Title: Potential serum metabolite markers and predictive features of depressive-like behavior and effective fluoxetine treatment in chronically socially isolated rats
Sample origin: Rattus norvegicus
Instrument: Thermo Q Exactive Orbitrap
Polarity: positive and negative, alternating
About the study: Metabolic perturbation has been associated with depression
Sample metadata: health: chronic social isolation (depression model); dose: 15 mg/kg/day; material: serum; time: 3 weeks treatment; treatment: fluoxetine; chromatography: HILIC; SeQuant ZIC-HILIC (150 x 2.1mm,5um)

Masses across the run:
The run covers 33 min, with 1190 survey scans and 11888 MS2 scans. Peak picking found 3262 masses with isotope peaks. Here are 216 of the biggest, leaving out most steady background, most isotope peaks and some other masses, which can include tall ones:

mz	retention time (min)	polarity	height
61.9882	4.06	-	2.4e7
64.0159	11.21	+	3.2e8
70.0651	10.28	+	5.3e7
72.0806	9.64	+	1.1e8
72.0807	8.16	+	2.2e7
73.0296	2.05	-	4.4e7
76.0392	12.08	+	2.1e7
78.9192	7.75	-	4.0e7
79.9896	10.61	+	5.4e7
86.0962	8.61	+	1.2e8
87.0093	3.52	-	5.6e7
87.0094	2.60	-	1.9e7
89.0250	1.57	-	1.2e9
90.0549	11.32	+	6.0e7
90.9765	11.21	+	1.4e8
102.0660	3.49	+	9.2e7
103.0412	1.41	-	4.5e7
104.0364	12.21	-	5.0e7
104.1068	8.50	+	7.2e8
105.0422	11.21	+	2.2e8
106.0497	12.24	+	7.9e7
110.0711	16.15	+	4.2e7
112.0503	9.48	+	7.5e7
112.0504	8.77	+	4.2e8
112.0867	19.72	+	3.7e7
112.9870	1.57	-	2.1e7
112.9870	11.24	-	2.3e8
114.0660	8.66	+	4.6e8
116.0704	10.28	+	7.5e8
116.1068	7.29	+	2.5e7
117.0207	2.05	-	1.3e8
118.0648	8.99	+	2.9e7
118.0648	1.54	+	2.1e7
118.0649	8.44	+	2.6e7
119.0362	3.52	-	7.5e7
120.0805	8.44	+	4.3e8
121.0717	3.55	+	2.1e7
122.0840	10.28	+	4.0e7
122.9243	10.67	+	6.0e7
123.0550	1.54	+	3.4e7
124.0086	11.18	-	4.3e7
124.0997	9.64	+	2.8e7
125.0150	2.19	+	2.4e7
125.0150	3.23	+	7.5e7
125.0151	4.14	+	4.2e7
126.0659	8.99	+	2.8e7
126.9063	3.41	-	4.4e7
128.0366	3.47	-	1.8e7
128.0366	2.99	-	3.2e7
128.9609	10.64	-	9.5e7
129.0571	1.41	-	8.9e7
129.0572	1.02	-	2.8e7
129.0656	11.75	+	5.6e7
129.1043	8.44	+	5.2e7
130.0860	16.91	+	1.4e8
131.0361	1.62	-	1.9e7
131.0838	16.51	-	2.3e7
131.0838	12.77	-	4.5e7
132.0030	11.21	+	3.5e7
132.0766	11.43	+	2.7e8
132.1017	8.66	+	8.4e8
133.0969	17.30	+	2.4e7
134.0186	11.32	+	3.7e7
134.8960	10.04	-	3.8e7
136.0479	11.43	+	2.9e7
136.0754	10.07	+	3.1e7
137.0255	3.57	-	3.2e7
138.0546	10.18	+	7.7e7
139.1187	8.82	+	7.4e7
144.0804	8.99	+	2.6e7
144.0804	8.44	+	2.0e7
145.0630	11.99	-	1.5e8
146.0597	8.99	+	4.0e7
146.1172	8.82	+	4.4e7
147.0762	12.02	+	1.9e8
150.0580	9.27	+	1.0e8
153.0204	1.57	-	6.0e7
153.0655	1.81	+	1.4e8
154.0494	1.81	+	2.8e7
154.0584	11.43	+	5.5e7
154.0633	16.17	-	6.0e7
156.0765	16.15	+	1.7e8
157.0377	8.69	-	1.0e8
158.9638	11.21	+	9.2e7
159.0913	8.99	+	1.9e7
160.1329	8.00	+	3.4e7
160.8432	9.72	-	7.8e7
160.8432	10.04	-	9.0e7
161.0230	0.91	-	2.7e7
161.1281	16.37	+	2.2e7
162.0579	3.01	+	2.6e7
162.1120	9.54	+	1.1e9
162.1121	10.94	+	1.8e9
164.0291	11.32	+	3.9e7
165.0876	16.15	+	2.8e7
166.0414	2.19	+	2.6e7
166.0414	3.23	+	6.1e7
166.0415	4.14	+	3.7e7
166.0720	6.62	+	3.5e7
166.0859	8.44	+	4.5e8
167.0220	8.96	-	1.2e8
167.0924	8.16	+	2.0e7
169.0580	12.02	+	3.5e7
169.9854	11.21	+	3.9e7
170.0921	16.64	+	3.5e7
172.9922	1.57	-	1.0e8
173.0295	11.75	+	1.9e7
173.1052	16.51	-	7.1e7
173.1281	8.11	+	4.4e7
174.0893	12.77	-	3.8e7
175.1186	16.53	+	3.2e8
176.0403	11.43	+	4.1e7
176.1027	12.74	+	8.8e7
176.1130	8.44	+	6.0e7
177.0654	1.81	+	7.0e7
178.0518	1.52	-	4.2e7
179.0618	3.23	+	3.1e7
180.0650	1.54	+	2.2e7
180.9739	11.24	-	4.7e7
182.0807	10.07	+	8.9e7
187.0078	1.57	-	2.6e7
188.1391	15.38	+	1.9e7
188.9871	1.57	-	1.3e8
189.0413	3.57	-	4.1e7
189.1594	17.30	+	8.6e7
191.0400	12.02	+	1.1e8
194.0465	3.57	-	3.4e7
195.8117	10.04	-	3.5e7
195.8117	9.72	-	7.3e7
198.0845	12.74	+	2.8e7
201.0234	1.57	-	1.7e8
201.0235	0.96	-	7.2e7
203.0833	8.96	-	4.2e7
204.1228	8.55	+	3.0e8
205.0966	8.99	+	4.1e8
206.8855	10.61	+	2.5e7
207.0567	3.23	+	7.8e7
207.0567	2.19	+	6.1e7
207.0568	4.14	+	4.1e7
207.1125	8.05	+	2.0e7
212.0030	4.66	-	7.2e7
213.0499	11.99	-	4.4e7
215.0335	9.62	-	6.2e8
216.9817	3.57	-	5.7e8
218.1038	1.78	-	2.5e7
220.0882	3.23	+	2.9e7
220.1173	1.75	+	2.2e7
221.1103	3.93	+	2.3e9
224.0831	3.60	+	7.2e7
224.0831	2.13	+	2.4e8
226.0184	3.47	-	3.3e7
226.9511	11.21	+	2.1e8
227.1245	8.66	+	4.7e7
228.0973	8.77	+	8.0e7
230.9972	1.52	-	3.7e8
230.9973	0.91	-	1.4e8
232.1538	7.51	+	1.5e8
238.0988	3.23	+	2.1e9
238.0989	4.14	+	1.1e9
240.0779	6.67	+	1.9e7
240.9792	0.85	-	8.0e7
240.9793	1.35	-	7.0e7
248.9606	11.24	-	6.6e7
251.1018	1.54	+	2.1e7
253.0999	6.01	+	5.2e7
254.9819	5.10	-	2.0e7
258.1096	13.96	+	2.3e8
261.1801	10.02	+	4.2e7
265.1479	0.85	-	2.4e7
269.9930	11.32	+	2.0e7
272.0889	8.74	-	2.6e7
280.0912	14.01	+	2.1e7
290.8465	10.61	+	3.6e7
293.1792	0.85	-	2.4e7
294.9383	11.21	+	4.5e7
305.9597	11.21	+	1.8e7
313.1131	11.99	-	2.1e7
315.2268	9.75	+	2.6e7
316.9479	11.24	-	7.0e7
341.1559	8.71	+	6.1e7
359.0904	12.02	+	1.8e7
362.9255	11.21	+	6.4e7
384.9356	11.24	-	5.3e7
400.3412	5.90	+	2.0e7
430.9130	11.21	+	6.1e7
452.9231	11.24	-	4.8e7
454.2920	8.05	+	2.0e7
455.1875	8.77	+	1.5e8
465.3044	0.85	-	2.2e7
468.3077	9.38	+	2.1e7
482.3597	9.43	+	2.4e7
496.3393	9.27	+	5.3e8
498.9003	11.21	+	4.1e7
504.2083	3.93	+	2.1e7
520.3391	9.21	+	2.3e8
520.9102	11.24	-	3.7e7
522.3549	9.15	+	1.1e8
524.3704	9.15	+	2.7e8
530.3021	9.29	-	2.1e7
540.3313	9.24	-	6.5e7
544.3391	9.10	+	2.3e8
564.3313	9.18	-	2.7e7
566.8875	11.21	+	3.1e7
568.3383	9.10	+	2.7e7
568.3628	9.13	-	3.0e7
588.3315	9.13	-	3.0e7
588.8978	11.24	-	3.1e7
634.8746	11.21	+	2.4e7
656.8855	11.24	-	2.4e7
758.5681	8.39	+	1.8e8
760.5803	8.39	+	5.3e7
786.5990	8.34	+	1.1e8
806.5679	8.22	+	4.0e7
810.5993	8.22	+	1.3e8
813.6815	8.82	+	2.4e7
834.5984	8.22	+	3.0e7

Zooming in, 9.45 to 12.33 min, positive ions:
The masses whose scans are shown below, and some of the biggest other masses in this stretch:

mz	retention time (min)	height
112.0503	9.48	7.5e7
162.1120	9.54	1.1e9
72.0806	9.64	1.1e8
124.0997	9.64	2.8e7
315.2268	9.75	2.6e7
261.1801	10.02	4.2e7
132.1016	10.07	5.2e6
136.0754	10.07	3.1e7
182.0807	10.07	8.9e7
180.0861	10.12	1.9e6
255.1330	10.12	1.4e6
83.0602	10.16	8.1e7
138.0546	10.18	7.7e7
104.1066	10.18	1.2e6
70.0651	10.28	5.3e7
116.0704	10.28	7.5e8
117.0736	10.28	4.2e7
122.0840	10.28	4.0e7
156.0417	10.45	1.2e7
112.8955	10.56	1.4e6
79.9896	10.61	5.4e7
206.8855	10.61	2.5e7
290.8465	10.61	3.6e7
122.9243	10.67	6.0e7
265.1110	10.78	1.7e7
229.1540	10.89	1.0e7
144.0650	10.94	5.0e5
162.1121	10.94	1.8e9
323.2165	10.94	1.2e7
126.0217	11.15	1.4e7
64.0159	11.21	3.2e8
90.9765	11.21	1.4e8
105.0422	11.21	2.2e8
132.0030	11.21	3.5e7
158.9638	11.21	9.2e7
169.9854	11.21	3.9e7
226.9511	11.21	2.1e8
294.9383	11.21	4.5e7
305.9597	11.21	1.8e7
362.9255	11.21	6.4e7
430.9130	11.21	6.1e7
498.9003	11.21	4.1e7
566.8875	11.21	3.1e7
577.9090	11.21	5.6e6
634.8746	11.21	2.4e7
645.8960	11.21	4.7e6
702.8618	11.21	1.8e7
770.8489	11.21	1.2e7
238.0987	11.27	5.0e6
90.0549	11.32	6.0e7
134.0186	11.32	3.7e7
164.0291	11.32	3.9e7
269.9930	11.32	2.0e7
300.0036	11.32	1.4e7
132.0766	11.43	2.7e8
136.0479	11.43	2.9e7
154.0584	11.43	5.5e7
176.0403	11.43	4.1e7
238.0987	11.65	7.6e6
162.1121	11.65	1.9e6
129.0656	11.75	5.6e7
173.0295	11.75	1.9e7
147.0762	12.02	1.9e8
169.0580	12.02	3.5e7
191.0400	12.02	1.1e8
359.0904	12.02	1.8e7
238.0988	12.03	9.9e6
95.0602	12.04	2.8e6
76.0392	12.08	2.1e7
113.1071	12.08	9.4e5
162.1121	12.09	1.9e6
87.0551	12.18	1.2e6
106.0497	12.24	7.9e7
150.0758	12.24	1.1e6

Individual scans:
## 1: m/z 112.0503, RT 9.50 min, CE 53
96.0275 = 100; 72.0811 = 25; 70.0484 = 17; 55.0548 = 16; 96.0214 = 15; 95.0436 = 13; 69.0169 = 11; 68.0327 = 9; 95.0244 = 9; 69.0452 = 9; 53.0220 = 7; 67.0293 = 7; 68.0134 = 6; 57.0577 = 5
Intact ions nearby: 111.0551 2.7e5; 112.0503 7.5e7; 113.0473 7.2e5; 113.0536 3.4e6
Ion C4H6N3O+, likely [M+H]+ of C4H5N3O; structure open. Some main peaks are unassigned, so the spectrum may be mixed.

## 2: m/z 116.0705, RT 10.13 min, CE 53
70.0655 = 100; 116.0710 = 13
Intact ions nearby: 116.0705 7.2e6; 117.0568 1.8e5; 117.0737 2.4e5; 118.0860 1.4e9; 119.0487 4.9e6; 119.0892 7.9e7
Likely Proline, O=C(O)C1CCCN1 (C5H9NO2, [M+H]+). Likely class: Carboxylic acids and derivatives. A better scan would help confirm this.
Peaks: 70.0655 C4H8N+ pyrrolinium (proline/pyrrolidine immonium) | 116.0710 C5H10NO2+ precursor
Chance of each structure for C5H9NO2 [M+H]+: Proline, O=C(O)C1CCCN1 75% | 2-(prop-1-enylamino)acetic acid, CC=CNCC(=O)O 3% | not listed 22%

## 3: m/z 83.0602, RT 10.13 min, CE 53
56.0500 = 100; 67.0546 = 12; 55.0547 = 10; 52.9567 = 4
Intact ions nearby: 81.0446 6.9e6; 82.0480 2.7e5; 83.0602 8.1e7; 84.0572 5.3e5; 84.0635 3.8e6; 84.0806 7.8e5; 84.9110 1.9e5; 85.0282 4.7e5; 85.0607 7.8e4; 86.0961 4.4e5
Ion C4H7N2+, likely [M+H]+ of C4H6N2; structure open. A better scan would help confirm this.
Peaks: 56.0500 C3H6N+ (HCN lost)
Chance of each structure for C4H6N2 [M+H]+: Fomepizole, Cc1cn[nH]c1 24% | 4-methylimidazole, Cc1cnc[nH]1 4% | not listed 72%

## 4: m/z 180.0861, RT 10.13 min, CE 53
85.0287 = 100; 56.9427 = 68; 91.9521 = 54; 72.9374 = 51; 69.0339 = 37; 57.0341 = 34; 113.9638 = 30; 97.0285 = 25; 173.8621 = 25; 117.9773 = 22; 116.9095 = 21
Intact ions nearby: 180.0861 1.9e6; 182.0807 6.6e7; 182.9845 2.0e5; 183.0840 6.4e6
Best ion formula, uncertain: C6H14NO5+. Some main peaks are unassigned, so the spectrum may be mixed.

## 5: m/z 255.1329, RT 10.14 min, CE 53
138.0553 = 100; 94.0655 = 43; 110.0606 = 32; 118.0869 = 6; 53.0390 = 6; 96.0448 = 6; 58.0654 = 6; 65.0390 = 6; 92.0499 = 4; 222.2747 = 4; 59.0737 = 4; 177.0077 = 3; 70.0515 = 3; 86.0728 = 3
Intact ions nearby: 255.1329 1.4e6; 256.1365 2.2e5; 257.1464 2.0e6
Ranked ion formulas (unconfirmed): C12H19N2O4+, score 0.72. Top candidate: [M+H]+ of C12H18N2O4. Assuming C12H19N2O4+: assigned product ions: 138.0553 C7H8NO2+, 118.0869 C5H12NO2+, 110.0606 C6H8NO+, 96.0448 C5H6NO+, 94.0655 C6H8N+, 65.0390 C5H5+, 58.0654 C3H8N+, 53.0390 C4H5+. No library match.

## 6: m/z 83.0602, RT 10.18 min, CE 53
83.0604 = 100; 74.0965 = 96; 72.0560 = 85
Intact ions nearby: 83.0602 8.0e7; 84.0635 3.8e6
Ion formula C4H7N2+; adduct and structure open. A better scan would help confirm this.

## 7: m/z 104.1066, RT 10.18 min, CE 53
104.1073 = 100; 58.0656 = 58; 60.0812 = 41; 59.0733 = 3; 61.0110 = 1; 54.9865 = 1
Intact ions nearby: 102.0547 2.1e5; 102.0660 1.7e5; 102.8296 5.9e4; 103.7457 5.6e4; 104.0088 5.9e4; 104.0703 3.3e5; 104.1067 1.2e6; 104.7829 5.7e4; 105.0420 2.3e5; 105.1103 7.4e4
Tentatively Choline, C[N+](C)(C)CCO or a related isomer (C5H14NO, [M]+). Likely class: Organonitrogen compounds.
Peaks: 58.0656 C3H8N+ (C2H6O lost) | 60.0812 C3H10N+ (C2H4O lost) | 104.1073 C5H14NO+ precursor
Chance of each structure for C5H14NO [M]+: Choline, C[N+](C)(C)CCO 46% | not listed 54%

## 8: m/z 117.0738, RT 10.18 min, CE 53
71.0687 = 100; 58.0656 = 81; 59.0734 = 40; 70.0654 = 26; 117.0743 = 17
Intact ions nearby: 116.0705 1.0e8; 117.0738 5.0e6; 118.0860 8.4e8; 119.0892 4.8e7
Ion formula C5H10NO2+; adduct and structure open. Likely class: Carboxylic acids and derivatives. What was isolated is the M+1 isotope of that ion.

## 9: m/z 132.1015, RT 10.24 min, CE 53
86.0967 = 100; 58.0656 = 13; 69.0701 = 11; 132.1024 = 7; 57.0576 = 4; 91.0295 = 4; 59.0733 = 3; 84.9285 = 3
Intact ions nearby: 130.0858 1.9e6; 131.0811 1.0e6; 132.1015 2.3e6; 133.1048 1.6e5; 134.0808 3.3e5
Tentatively Isoleucine, CCC(C)C(N)C(=O)O or a related isomer (C6H13NO2, [M+H]+). Likely class: Carboxylic acids and derivatives.
Peaks: 58.0656 C3H8N+ (C3H6O2 lost) | 69.0701 C5H9+ (CH5NO2 lost) | 86.0967 C5H12N+ (CH2O2 lost) | 132.1024 C6H14NO2+ precursor
Chance of each structure for C6H13NO2 [M+H]+: Isoleucine, CCC(C)C(N)C(=O)O 26% | Leucine, CC(C)CC(N)C(=O)O 9% | Norleucine, CCCCC(N)C(=O)O 3% | not listed 62%

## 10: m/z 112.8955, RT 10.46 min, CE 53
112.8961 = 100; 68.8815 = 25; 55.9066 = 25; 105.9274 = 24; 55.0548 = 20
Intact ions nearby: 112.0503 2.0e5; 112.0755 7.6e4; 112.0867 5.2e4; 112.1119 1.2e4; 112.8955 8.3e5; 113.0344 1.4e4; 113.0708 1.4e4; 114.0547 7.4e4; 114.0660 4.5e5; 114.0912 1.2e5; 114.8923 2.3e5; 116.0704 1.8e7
Reads as inorganic or metal-containing ion.

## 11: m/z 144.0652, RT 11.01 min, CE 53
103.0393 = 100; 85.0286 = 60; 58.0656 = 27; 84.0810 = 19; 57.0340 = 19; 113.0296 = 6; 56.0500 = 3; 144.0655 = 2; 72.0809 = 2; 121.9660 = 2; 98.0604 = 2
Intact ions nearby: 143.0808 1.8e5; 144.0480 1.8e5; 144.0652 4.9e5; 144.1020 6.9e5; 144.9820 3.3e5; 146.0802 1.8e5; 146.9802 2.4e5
Ion formula C6H10NO3+; adduct and structure open. Another ion of the same compound would help confirm this.
Peaks: 57.0340 C3H5O+ (C3H5NO2 lost) | 58.0656 C3H8N+ (C3H2O3 lost) | 85.0286 C4H5O2+ (C2H5NO lost) | 103.0393 C4H7O3+ (C2H3N lost) | 144.0655 C6H10NO3+ precursor

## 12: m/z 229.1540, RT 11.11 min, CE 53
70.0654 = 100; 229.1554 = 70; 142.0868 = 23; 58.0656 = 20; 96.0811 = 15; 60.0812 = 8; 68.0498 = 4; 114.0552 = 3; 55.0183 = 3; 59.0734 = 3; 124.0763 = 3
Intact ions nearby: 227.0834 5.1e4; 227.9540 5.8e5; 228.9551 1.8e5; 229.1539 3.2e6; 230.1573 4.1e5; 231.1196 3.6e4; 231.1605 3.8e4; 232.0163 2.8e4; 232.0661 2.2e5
Ion formula C11H21N2O3+; adduct and structure open. Likely class: Carboxylic acids and derivatives.
Peaks: 58.0656 C3H8N+ (C8H13NO3 lost) | 60.0812 C3H10N+ (C8H11NO3 lost) | 70.0654 C4H8N+ (C7H13NO3 lost) | 96.0811 C6H10N+ (C5H11NO3 lost) | 142.0868 C7H12NO2+ (C4H9NO lost) | 229.1554 C11H21N2O3+ precursor

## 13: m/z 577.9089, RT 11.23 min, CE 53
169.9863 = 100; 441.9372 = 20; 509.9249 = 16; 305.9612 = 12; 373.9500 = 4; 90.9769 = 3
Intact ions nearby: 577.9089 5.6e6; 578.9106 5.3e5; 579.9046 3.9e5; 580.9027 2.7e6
Reads as inorganic or metal-containing ion.

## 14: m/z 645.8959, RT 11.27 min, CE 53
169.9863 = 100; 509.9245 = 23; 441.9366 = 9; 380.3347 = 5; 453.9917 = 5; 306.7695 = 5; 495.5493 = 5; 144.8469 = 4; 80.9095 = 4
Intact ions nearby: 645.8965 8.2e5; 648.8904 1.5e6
Reads as inorganic or metal-containing ion.

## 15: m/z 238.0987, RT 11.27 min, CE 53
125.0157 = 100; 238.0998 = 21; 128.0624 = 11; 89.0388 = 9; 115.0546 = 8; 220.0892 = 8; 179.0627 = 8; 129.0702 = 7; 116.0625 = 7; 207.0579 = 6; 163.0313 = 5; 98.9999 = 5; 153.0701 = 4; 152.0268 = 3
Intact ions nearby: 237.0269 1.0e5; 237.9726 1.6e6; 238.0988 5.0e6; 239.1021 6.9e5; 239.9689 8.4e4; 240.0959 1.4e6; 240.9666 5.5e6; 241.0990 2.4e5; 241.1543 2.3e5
Putatively Ketamine (C13H16ClNO, [M+H]+): CNC1(c2ccccc2Cl)CCCCC1=O.
Peaks: 89.0388 C7H5+ (C6H12ClNO lost) | 98.9999 C5H4Cl+ (C8H13NO lost) | 115.0546 C9H7+ (C4H10ClNO lost) | 125.0157 C7H6Cl+ chlorobenzyl | 128.0624 C10H8+• | 129.0702 C10H9+ (C3H8ClNO lost) | 152.0268 C8H7ClN+ (C5H10O lost) | 163.0313 C10H8Cl+ (C3H9NO lost) | 238.0998 C13H17ClNO+ precursor

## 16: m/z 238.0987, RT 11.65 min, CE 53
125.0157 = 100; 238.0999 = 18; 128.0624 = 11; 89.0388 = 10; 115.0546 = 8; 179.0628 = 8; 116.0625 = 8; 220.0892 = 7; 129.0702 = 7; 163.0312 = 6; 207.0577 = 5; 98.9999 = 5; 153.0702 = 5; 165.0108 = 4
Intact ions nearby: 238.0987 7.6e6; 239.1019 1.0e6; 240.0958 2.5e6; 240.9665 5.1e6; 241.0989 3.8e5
Neutral formula C13H16ClNO ([M+H]+); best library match Ketamine, SMILES c1ccc(Cl)c(C2(NC)CCCCC2=O)c1. Class: Benzene and substituted derivatives.
Peaks: 89.0388 C7H5+ (C6H12ClNO lost) | 98.9999 C5H4Cl+ (C8H13NO lost) | 115.0546 C9H7+ (C4H10ClNO lost) | 125.0157 C7H6Cl+ chlorobenzyl | 128.0624 C10H8+• | 129.0702 C10H9+ (C3H8ClNO lost) | 163.0312 C10H8Cl+ (C3H9NO lost) | 165.0108 C9H6ClO+ (C4H11N lost) | 238.0999 C13H17ClNO+ precursor

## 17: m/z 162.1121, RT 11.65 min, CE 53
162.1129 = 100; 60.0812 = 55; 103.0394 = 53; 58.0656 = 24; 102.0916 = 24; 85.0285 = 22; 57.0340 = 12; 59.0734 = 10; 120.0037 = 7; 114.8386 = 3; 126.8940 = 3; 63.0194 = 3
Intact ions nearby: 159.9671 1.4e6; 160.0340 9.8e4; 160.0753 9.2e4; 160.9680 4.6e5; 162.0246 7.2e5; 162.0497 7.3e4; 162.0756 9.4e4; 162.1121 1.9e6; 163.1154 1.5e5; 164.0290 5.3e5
Ion formula C7H16NO3+; adduct and structure open. Likely class: Organonitrogen compounds.
Peaks: 57.0340 C3H5O+ (C4H11NO2 lost) | 58.0656 C3H8N+ (C4H8O3 lost) | 60.0812 C3H10N+ (C4H6O3 lost) | 85.0285 C4H5O2+ | 102.0916 C5H12NO+ (C2H4O2 lost) | 103.0394 C4H7O3+ (C3H9N lost) | 162.1129 C7H16NO3+ precursor

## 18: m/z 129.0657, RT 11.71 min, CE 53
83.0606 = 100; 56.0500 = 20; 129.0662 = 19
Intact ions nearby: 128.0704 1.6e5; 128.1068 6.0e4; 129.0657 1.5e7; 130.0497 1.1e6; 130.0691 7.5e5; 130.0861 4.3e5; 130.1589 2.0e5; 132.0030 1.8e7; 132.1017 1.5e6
Ion C5H9N2O2+, likely [M+H]+ of C5H8N2O2; structure open. Likely class: Carboxylic acids and derivatives.
Peaks: 56.0500 C3H6N+ (C2H3NO2 lost) | 83.0606 C4H7N2+ (CH2O2 lost) | 129.0662 C5H9N2O2+ precursor
Chance of each structure for C5H8N2O2 [M+H]+: 1,2,5,6-tetrahydropyrimidine-6-carboxylic acid, O=C(O)C1CC=NCN1 10% | 1,4,5,6-tetrahydropyridazine-6-carboxylic acid, O=C(O)C1CCC=NN1 7% | 2-Amino-4-cyanobutanoic acid, N#CCCC(N)C(=O)O 5% | not listed 78%

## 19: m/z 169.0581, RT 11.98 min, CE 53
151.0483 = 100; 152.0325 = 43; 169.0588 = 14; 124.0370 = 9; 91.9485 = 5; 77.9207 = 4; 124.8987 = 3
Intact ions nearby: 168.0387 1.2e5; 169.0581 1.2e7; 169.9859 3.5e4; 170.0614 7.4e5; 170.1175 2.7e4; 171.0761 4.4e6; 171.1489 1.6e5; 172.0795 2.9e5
C5H10N2O3, seen as [M+Na]+; assigned to Glutamine, NC(=O)CCC(N)C(=O)O. Likely class: Carboxylic acids and derivatives.
Peaks: 124.0370 C4H7NNaO2+ (CH3NO lost) | 151.0483 C5H8N2NaO2+ (H2O lost) | 152.0325 C5H7NNaO3+ (NH3 lost) | 169.0588 C5H10N2NaO3+ precursor
Chance of each structure for C5H10N2O3 [M+Na]+: Glutamine, NC(=O)CCC(N)C(=O)O 94% | not listed 6%

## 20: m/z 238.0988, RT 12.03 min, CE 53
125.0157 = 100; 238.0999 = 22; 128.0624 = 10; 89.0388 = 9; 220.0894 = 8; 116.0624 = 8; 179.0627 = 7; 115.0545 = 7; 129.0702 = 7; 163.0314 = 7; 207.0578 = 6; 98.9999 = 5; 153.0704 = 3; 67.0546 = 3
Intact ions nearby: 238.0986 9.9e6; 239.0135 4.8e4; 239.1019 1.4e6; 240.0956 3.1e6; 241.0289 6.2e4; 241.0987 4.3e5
[M+H]+ of Ketamine (C13H16ClNO); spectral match. CNC1(c2ccccc2Cl)CCCCC1=O. Belongs to Benzenoids / Benzene and substituted derivatives.
Peaks: 67.0546 C5H7+ (C8H10ClNO lost) | 89.0388 C7H5+ (C6H12ClNO lost) | 98.9999 C5H4Cl+ (C8H13NO lost) | 115.0545 C9H7+ (C4H10ClNO lost) | 125.0157 C7H6Cl+ chlorobenzyl | 128.0624 C10H8+• | 129.0702 C10H9+ (C3H8ClNO lost) | 163.0314 C10H8Cl+ (C3H9NO lost) | 238.0999 C13H17ClNO+ precursor

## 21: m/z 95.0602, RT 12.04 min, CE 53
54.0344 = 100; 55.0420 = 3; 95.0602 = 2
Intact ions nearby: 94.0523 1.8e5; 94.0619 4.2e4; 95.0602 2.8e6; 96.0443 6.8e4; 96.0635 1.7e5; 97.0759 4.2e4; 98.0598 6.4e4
Ion formula C5H7N2+; adduct and structure open.
Peaks: 54.0344 C3H4N+ (C2H3N lost) | 95.0602 C5H7N2+ precursor

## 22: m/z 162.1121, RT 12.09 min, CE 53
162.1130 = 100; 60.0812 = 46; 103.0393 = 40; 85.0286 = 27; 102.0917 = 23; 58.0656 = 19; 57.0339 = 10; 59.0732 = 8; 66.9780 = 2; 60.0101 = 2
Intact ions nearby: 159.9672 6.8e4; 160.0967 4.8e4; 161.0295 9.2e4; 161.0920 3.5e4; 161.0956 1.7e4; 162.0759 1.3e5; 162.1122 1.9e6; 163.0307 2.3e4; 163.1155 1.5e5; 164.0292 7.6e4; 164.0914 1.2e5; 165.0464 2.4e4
Ion formula C7H16NO3+; adduct and structure open. Likely class: Organonitrogen compounds.
Peaks: 57.0339 C3H5O+ (C4H11NO2 lost) | 58.0656 C3H8N+ (C4H8O3 lost) | 60.0812 C3H10N+ (C4H6O3 lost) | 85.0286 C4H5O2+ | 102.0917 C5H12NO+ (C2H4O2 lost) | 103.0393 C4H7O3+ (C3H9N lost) | 162.1130 C7H16NO3+ precursor

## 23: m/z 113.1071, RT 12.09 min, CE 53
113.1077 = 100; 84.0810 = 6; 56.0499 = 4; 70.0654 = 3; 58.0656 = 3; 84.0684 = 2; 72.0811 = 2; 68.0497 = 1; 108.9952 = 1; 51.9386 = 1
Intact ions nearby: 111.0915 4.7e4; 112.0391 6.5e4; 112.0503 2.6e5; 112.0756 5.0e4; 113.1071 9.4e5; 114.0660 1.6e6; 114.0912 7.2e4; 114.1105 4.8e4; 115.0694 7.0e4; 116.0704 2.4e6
1,4-Diazabicyclo[2.2.2]octane, C6H12N2, [M+H]+, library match (level 2). SMILES C1CN2CCN1CC2.
Peaks: 56.0499 C3H6N+ (C3H7N lost) | 58.0656 C3H8N+ (C3H5N lost) | 70.0654 C4H8N+ (C2H5N lost) | 84.0810 C5H10N+ (CH3N lost) | 113.1077 C6H13N2+ precursor

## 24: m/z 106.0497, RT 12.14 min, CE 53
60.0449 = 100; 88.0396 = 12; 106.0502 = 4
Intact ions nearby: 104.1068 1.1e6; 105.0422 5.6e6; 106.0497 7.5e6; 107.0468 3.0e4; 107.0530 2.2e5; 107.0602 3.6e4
C3H7NO3, seen as [M+H]+; assigned to SERINE, NC(CO)C(=O)O.
Peaks: 60.0449 C2H6NO+ (CH2O2 lost) | 88.0396 C3H6NO2+ (H2O lost) | 106.0502 C3H8NO3+ precursor
Chance of each structure for C3H7NO3 [M+H]+: SERINE, NC(CO)C(=O)O 92% | not listed 8%

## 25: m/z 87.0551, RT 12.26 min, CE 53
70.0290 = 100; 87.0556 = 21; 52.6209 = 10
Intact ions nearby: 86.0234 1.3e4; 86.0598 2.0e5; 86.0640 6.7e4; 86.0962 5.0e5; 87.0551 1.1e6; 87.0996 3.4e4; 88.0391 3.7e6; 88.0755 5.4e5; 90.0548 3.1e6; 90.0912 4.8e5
Ion formula C3H7N2O+; adduct and structure open. A better scan would help confirm this.
Peaks: 70.0290 C3H4NO+ (NH3 lost) | 87.0556 C3H7N2O+ precursor
Chance of each structure for C3H6N2O [M+H]+: 2-Imidazolidinone, O=C1NCCN1 13% | 2-aminoprop-2-enamide, C=C(N)C(N)=O 4% | not listed 83%

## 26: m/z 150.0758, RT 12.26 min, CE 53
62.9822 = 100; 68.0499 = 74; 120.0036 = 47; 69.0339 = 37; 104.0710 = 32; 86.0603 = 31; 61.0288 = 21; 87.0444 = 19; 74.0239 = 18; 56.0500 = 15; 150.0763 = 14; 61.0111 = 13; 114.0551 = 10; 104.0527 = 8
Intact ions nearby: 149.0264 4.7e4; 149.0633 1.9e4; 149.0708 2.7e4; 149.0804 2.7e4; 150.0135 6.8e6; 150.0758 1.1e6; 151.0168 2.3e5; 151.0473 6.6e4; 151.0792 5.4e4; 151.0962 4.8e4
Ion formula C5H12NO4+; adduct and structure open. Likely class: Carboxylic acids and derivatives. The spectrum may be mixed.
Peaks: 56.0500 C3H6N+ (C2H6O4 lost) | 61.0288 C2H5O2+ (C3H7NO2 lost) | 68.0499 C4H6N+ | 69.0339 C4H5O+ | 74.0239 C2H4NO2+ (C3H8O2 lost) | 86.0603 C4H8NO+ (CH2O2 + H2O lost) | 87.0444 C4H7O2+ (CH5NO2 lost) | 104.0710 C4H10NO2+ (CH2O2 lost) | 114.0551 C5H8NO2+ (2 H2O lost) | 150.0763 C5H12NO4+ precursor

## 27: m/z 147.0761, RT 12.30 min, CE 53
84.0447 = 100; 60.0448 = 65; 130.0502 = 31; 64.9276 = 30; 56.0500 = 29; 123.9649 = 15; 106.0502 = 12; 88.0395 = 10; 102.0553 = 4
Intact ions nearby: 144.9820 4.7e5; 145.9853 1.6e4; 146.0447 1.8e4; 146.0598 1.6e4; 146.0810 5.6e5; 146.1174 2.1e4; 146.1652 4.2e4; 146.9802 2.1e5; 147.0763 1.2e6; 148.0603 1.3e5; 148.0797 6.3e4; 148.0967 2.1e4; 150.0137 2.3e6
This mass peaks at the same time as that of scan 19, and the two masses fit one molecule, C5H10N2O3, as [M+Na]+ there and [M+H]+ here. So this ion is probably C5H11N2O3+.
Peaks: 56.0500 C3H6N+ (C2H5NO3 lost) | 60.0448 C2H6NO+ (C3H5NO2 lost) | 84.0447 C4H6NO+ (CH5NO2 lost) | 88.0395 C3H6NO2+ (C2H5NO lost) | 106.0502 C3H8NO3+ (C2H3N lost) | 130.0502 C5H8NO3+ (NH3 lost)

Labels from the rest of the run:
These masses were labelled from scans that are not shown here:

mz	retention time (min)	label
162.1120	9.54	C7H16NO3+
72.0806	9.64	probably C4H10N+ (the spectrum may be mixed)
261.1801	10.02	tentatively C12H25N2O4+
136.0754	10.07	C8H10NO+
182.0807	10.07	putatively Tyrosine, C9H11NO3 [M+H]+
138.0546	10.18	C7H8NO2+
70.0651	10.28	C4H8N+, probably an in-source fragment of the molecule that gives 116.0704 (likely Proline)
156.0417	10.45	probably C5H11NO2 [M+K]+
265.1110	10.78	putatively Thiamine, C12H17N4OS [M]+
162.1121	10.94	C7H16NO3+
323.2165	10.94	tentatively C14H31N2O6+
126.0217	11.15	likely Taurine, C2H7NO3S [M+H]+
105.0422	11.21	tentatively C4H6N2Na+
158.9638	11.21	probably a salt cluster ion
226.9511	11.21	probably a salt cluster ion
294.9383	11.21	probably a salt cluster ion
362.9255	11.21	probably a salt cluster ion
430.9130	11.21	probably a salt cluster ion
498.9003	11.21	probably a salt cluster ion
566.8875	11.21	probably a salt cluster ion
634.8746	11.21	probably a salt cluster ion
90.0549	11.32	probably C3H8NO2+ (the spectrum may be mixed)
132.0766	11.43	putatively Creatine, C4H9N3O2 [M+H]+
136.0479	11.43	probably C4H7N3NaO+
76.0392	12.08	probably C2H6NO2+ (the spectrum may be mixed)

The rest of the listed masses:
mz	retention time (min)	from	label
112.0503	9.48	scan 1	probably C4H5N3O [M+H]+ (the spectrum may be mixed)
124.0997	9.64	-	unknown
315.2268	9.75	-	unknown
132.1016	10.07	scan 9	tentatively Isoleucine or an isomer, C6H13NO2 [M+H]+
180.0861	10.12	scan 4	tentatively C6H14NO5+ (the spectrum may be mixed)
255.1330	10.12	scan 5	unknown
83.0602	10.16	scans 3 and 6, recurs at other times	probably C4H6N2 [M+H]+ (perhaps background, or a peak's tail)
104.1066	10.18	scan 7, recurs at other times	tentatively Choline or an isomer, C5H14NO [M]+ (perhaps background, or a peak's tail)
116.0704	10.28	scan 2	likely Proline, C5H9NO2 [M+H]+
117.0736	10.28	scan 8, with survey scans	probably an isotope peak of 116.0704
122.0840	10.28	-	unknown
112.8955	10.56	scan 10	probably an inorganic or metal-containing ion
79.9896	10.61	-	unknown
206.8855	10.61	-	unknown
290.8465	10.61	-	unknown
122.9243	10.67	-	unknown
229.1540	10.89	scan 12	C11H21N2O3+
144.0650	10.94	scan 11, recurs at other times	probably C6H10NO3+ (perhaps background, or a peak's tail)
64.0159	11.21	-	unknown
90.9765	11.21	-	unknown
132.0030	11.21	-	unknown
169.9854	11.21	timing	probably [M+2Na-H]+ of the molecule that gives 126.0217 (likely Taurine)
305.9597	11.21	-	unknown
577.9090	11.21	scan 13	probably an inorganic or metal-containing ion
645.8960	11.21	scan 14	probably an inorganic or metal-containing ion
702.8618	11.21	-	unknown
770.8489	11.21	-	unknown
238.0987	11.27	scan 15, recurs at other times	putatively Ketamine, C13H16ClNO [M+H]+ (perhaps background, or a peak's tail)
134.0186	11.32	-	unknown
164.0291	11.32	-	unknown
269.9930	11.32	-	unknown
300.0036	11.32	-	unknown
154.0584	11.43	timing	probably [M+Na]+ of the molecule that gives 132.0766 (putatively Creatine)
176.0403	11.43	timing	probably [M+2Na-H]+ of the molecule that gives 132.0766 (putatively Creatine)
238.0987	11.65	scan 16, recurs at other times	putatively Ketamine, C13H16ClNO [M+H]+ (perhaps background, or a peak's tail)
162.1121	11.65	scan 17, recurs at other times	C7H16NO3+ (perhaps background, or a peak's tail)
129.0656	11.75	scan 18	probably C5H8N2O2 [M+H]+
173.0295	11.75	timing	probably [M+2Na-H]+ of the molecule that gives 129.0656 (C5H8N2O2)
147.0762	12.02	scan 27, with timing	probably [M+H]+ of the molecule that gives 169.0580 (Glutamine)
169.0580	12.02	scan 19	Glutamine, C5H10N2O3 [M+Na]+
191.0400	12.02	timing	probably [M+2Na-H]+ of the molecule that gives 169.0580 (Glutamine)
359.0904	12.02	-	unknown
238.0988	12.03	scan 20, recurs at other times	putatively Ketamine, C13H16ClNO [M+H]+ (perhaps background, or a peak's tail)
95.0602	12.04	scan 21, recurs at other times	C5H7N2+ (perhaps background, or a peak's tail)
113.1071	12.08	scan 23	putatively 1,4-Diazabicyclo[2.2.2]octane, C6H12N2 [M+H]+, usually a lab contaminant
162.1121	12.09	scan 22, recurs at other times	C7H16NO3+ (perhaps background, or a peak's tail)
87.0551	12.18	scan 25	probably C3H7N2O+
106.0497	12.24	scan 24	SERINE, C3H7NO3 [M+H]+
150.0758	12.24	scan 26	C5H12NO4+ (the spectrum may be mixed)

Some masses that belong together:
- At 10.28 min, 2 masses probably come from one molecule, likely Proline (C5H9NO2): 116.0704 [M+H]+ and 70.0651 fragment.
- At 11.15 min, 2 masses probably come from one molecule, likely Taurine (C2H7NO3S): 126.0217 [M+H]+ and 169.9854 [M+2Na-H]+.
- At 11.43 min, 3 masses probably come from one molecule, putatively Creatine (C4H9N3O2): 132.0766 [M+H]+, 154.0584 [M+Na]+ and 176.0403 [M+2Na-H]+.
- At 11.75 min, 2 masses probably come from one molecule, C5H8N2O2: 129.0656 [M+H]+ and 173.0295 [M+2Na-H]+.
- At 12.02 min, 3 masses probably come from one molecule, Glutamine (C5H10N2O3): 169.0580 [M+Na]+, 147.0762 [M+H]+ and 191.0400 [M+2Na-H]+.